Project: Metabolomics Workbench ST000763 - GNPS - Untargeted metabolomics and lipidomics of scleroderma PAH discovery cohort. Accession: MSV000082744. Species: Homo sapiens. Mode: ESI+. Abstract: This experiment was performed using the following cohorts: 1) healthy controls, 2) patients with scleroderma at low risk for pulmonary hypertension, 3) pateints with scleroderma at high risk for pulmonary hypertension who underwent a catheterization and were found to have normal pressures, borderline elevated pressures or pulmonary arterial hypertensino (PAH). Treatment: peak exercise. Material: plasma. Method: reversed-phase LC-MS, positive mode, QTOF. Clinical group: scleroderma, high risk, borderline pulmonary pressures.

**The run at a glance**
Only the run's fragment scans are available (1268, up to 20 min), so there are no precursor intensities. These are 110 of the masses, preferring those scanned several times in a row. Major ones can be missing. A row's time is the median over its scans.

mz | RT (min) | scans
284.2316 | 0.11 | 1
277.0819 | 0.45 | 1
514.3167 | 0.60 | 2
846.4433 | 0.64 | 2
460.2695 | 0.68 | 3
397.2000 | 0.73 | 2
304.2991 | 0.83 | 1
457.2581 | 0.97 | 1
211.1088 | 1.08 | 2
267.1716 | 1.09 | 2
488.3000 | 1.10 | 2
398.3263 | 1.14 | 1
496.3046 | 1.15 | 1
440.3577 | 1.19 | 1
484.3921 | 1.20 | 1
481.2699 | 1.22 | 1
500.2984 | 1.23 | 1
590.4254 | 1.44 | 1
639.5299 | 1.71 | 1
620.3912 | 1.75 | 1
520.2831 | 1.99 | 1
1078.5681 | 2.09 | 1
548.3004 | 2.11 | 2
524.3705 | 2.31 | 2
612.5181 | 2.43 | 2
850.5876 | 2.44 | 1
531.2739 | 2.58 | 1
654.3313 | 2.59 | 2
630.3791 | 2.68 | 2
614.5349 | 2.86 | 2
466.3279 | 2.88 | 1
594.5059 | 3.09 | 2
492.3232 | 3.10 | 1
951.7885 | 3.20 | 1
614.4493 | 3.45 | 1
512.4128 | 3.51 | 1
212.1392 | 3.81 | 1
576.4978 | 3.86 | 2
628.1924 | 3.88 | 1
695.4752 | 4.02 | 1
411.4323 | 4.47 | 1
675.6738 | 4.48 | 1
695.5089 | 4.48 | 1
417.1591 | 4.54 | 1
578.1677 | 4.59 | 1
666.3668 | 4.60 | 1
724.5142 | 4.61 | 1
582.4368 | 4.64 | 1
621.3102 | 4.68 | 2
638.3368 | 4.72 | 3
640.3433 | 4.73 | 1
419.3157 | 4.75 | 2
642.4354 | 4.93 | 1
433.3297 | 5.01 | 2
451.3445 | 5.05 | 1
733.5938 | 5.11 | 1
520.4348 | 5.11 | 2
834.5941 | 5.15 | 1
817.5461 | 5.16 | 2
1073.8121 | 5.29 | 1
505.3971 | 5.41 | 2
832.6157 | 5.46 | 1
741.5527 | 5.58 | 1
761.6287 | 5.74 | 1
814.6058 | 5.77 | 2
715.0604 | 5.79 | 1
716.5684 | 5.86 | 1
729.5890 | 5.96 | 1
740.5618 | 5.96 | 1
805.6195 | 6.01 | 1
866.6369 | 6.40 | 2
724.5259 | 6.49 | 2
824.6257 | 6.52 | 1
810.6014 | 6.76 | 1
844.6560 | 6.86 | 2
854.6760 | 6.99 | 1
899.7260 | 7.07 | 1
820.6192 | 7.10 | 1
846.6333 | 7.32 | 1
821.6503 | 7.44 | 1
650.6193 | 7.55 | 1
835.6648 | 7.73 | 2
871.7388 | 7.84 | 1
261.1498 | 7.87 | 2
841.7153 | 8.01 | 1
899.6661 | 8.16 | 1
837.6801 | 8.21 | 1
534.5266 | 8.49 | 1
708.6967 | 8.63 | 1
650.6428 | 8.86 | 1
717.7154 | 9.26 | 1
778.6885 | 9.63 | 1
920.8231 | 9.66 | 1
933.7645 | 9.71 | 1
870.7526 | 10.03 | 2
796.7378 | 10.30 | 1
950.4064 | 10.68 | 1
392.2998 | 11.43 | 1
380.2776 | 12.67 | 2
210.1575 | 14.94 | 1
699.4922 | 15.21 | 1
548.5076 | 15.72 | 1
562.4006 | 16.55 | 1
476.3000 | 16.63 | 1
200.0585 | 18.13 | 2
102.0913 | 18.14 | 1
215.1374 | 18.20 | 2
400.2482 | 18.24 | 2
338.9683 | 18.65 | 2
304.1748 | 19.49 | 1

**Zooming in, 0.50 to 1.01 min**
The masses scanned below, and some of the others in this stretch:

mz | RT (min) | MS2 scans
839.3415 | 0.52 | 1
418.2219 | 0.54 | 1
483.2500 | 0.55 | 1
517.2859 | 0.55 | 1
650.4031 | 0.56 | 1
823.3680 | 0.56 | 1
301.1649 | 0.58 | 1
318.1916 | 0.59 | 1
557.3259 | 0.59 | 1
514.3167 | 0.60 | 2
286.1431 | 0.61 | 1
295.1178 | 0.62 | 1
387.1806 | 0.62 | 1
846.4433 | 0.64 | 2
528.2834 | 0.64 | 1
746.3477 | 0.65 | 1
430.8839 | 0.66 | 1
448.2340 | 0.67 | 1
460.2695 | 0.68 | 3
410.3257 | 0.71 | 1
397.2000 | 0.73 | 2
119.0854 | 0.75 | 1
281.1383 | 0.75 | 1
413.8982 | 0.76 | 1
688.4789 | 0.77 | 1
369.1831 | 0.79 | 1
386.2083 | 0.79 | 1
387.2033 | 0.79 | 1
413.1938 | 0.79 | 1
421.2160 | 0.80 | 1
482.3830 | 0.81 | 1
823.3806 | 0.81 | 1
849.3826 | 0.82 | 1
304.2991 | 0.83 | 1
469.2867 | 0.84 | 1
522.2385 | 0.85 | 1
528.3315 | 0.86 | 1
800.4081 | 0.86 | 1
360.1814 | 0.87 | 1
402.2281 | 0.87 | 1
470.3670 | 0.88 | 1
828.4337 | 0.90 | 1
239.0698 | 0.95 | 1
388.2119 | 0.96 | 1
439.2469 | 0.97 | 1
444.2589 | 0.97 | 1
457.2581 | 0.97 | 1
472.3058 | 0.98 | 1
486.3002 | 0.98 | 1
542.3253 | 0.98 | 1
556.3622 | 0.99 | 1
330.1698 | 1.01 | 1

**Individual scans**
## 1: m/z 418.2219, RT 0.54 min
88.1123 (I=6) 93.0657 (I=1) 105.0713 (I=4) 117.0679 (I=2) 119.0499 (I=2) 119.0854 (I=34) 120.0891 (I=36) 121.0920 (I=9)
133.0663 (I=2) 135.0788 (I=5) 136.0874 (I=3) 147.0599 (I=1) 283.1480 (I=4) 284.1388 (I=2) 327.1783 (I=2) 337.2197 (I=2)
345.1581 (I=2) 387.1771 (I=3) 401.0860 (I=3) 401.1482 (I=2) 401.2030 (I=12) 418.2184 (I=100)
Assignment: Low-mass fragments fit 119.0854 C9H11+, 88.1123 C5H14N+.

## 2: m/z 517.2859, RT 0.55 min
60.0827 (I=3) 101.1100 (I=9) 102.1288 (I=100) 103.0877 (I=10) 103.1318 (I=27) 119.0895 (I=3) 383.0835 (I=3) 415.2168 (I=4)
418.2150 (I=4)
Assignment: Low-mass fragments fit 103.0877 C4H11N2O+, 102.1288 C6H16N+.

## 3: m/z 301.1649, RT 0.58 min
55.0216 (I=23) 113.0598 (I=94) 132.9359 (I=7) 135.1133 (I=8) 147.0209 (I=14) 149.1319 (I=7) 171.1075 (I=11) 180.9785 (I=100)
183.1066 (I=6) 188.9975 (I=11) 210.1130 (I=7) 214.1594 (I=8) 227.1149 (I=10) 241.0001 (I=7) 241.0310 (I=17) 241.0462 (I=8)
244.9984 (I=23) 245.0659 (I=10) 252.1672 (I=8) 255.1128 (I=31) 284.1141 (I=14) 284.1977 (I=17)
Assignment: Ion formula probably C15H25O6+.

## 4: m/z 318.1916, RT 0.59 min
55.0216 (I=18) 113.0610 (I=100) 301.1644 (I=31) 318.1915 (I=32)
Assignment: Ion formula probably C15H28NO6+. This ion alone may not settle the call.
Annotated peaks: 113.0610 = C6H9O2+; 301.1644 = C15H25O6+ (loss of NH3); 318.1915 = precursor

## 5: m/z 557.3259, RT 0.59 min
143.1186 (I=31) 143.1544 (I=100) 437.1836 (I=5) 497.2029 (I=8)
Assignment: Low-mass fragments fit 143.1544 C8H19N2+, 143.1186 C7H15N2O+.

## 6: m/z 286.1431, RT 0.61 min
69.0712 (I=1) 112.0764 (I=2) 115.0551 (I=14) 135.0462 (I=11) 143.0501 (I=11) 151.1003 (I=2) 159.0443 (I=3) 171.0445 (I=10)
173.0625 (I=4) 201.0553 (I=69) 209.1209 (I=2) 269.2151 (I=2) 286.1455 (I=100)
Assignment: [M+H]+, C17H19NO3, O=C(C=CC=Cc1ccc2c(c1)OCO2)N1CCCCC1, Piperine [level 2].
Annotated peaks: 69.0712 = C5H9+; 112.0764 = C6H10NO+ from *C(=O)N1CCCCC1; 115.0551 = C9H7+; 143.0501 = C10H7O+; 159.0443 = C10H7O2+; 171.0445 = C11H7O2+; 201.0553 = C12H9O3+ from *C(=O)C=CC=Cc1ccc2c(c1)OCO2; 286.1455 = precursor

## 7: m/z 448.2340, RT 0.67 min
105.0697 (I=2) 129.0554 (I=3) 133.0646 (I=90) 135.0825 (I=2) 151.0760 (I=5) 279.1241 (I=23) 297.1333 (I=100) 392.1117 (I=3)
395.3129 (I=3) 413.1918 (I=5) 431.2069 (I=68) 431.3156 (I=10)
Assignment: Likely formula C24H30O7 ([M+NH4]+, ion C24H34NO7+).
Annotated peaks: 133.0646 = C9H9O+; 151.0760 = C9H11O2+; 279.1241 = C15H19O5+; 297.1333 = C15H21O6+; 431.2069 = C24H31O7+ (loss of NH3)

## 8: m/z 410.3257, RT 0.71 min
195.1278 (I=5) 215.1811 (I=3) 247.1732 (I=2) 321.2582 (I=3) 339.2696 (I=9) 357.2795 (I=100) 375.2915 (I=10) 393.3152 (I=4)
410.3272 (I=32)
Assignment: ChenoDeoxyCholic acid, CC(CCC(=O)O)C1CCC2C3C(O)CC4CC(O)CCC4(C)C3CCC12C or a close isomer (C24H40O4, [M+NH4]+).
Annotated peaks: 339.2696 = C24H35O+; 357.2795 = C24H37O2+ (loss of 2 H2O + NH3); 375.2915 = C24H39O3+ (loss of H2O + NH3); 410.3272 = precursor

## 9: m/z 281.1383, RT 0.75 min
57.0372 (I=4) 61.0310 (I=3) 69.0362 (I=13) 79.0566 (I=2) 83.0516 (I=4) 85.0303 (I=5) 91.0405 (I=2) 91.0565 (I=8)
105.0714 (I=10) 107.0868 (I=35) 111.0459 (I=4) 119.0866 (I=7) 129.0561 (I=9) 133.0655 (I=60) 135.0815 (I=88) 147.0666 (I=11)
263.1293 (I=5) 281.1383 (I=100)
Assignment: Composition C15H21O5+; not identified further.
Annotated peaks: 107.0868 = C8H11+; 119.0866 = C9H11+; 133.0655 = C9H9O+; 135.0815 = C9H11O+; 147.0666 = C6H11O4+; 263.1293 = C15H19O4+ (loss of H2O); 281.1383 = precursor

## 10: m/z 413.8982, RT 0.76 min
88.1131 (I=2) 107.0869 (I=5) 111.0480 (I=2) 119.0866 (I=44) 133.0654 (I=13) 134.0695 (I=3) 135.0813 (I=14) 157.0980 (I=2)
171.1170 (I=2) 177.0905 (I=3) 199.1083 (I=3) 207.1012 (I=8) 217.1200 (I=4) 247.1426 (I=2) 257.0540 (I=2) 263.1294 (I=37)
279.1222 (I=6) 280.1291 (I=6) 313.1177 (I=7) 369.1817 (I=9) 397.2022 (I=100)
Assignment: Low-mass fragments fit 135.0813 C9H11O+, 119.0866 C9H11+.

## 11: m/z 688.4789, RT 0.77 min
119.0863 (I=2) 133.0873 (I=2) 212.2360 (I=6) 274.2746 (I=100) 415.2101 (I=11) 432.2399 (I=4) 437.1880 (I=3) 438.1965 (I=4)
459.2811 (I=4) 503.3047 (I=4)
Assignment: Tentative formulas, best first: C40H66NO8+ 0.48.

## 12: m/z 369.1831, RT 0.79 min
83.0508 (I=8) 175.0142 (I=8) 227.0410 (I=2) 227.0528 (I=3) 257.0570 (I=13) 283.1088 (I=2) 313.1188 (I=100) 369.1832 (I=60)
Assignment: Ion formula probably C21H25N2O4+.
Annotated peaks: 257.0570 = C13H9N2O4+; 313.1188 = C17H17N2O4+ (loss of C4H8); 369.1832 = precursor

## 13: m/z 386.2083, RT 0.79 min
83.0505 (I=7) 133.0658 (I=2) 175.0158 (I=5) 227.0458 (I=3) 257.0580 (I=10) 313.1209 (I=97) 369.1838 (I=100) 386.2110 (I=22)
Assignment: Ion formula probably C19H33NO5P+.
Annotated peaks: 175.0158 = C6H8O4P+; 257.0580 = C11H14O5P+; 313.1209 = C15H22O5P+ (loss of C4H11N); 369.1838 = C19H30O5P+ (loss of NH3); 386.2110 = precursor

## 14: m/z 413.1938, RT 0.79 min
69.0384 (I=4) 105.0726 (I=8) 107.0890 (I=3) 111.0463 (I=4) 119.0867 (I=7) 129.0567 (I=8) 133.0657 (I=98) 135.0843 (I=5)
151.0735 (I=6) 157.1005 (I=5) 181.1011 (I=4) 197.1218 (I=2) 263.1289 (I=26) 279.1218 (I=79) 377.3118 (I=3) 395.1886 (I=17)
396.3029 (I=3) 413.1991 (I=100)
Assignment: Likely formula C24H28O6 ([M+H]+, ion C24H29O6+).
Annotated peaks: 119.0867 = C9H11+; 133.0657 = C9H9O+; 157.1005 = C12H13+; 181.1011 = C14H13+; 263.1289 = C15H19O4+; 279.1218 = C15H19O5+; 395.1886 = C24H27O5+ (loss of H2O); 413.1991 = precursor

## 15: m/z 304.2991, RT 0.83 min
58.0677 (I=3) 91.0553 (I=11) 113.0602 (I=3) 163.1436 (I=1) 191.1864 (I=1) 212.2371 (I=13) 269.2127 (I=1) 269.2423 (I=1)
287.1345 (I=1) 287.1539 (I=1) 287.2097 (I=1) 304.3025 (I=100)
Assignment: Benzododecinium, CCCCCCCCCCCC[N+](C)(C)Cc1ccccc1 or a close isomer (C21H38N, [M]+).
Annotated peaks: 91.0553 = C7H7+; 212.2371 = C14H30N+ (loss of C7H8); 304.3025 = precursor

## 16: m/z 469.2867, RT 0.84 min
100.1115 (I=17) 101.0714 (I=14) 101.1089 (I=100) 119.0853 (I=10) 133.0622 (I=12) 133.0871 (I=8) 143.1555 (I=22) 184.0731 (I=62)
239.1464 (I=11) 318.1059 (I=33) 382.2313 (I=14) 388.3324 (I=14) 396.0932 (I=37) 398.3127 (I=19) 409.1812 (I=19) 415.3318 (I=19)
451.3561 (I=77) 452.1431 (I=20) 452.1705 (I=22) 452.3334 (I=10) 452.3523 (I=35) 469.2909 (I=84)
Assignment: Low-mass fragments fit 143.1555 C8H19N2+, 119.0853 C9H11+, 101.0714 C4H9N2O+, 100.1115 C6H14N+.

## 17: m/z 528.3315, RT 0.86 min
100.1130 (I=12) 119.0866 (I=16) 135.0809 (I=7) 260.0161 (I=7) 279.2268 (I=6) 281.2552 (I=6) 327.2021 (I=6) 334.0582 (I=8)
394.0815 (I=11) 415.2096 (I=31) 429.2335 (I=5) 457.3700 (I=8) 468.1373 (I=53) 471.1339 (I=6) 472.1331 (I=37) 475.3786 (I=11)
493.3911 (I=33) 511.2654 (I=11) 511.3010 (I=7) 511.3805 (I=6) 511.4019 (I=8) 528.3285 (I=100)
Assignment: Low-mass fragments fit 119.0866 C9H11+, 100.1130 C6H14N+.

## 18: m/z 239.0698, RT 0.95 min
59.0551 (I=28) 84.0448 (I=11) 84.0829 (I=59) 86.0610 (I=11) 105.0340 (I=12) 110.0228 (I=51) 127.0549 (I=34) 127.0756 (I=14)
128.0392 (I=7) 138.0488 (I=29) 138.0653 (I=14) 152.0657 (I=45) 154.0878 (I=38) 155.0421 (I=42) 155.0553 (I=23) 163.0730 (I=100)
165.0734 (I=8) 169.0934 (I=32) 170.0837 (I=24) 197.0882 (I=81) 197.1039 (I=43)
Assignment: Low-mass fragments fit 127.0549 C10H7+, 86.0610 C4H8NO+, 84.0448 C4H6NO+.

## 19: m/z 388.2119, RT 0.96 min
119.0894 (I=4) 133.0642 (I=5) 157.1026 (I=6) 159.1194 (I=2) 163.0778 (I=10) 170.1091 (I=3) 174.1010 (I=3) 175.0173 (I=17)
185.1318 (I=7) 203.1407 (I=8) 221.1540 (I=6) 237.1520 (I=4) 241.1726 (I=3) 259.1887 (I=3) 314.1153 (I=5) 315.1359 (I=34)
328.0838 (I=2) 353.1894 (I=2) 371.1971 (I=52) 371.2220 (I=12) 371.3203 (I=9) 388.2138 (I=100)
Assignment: Neutral losses: C8H13NO5 to 185.1318. Low-mass fragments fit 157.1026 C12H13+.

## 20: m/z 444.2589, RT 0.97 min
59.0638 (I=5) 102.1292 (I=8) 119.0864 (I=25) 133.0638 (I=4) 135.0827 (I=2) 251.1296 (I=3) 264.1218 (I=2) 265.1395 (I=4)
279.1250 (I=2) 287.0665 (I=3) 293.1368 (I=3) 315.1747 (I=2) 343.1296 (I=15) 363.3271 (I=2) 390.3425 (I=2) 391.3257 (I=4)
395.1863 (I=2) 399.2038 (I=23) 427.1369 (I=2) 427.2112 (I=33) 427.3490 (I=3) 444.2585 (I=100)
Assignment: Neutral losses: C2H7N to 399.2038. Low-mass fragments fit 119.0864 C9H11+.

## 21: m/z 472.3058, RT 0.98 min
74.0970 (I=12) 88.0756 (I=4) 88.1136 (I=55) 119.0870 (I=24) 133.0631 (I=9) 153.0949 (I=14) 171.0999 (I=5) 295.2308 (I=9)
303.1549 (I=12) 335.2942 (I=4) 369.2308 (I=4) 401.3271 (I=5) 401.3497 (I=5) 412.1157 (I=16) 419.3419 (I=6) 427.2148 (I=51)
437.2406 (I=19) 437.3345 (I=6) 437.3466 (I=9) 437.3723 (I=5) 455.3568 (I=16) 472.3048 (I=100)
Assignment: Low-mass fragments fit 88.0756 C4H10NO+, 74.0970 C4H12N+.

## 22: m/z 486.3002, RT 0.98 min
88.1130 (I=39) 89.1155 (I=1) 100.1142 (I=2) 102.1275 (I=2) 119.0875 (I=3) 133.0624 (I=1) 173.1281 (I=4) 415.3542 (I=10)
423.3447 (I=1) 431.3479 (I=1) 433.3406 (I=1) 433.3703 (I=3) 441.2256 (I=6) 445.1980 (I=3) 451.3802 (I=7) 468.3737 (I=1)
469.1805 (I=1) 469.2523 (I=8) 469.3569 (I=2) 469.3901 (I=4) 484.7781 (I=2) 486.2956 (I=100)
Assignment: Low-mass fragments fit 102.1275 C6H16N+, 88.1130 C5H14N+.

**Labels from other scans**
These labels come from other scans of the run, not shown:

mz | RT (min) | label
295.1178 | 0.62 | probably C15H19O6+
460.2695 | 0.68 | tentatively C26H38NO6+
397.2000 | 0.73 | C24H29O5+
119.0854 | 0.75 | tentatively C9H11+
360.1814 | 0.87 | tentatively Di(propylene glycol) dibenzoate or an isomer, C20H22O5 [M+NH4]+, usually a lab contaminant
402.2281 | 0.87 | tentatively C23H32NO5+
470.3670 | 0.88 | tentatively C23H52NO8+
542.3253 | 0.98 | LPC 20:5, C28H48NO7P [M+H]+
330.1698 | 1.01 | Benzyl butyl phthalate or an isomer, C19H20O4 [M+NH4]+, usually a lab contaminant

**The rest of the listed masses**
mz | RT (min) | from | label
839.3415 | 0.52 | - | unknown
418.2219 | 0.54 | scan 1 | unknown
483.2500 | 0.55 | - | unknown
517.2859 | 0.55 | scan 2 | unknown
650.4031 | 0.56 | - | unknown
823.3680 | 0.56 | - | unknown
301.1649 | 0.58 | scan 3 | tentatively C15H25O6+
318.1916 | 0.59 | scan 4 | tentatively C15H28NO6+
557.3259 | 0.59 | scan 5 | unknown
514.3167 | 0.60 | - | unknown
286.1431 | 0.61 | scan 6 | putatively Piperine, C17H19NO3 [M+H]+
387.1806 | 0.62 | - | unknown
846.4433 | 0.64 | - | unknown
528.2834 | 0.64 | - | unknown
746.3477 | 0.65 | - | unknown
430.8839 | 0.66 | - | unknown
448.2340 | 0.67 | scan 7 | probably C24H30O7 [M+NH4]+
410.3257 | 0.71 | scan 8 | ChenoDeoxyCholic acid or an isomer, C24H40O4 [M+NH4]+
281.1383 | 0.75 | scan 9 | C15H21O5+
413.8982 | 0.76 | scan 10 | unknown
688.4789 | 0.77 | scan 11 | unknown
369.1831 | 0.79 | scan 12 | tentatively C21H25N2O4+
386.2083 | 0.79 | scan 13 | tentatively C19H33NO5P+
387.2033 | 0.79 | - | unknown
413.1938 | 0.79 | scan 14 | probably C24H28O6 [M+H]+
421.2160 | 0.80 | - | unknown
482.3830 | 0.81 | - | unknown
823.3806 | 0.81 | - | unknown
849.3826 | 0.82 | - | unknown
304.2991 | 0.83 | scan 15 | Benzododecinium or an isomer, C21H38N [M]+, usually a lab contaminant
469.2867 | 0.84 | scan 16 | unknown
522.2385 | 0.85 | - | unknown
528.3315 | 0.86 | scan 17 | unknown
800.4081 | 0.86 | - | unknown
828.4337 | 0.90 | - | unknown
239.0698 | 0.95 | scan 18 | unknown
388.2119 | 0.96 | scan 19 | unknown
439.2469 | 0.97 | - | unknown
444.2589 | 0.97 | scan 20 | unknown
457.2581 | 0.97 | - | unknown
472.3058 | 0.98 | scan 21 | unknown
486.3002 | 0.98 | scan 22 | unknown
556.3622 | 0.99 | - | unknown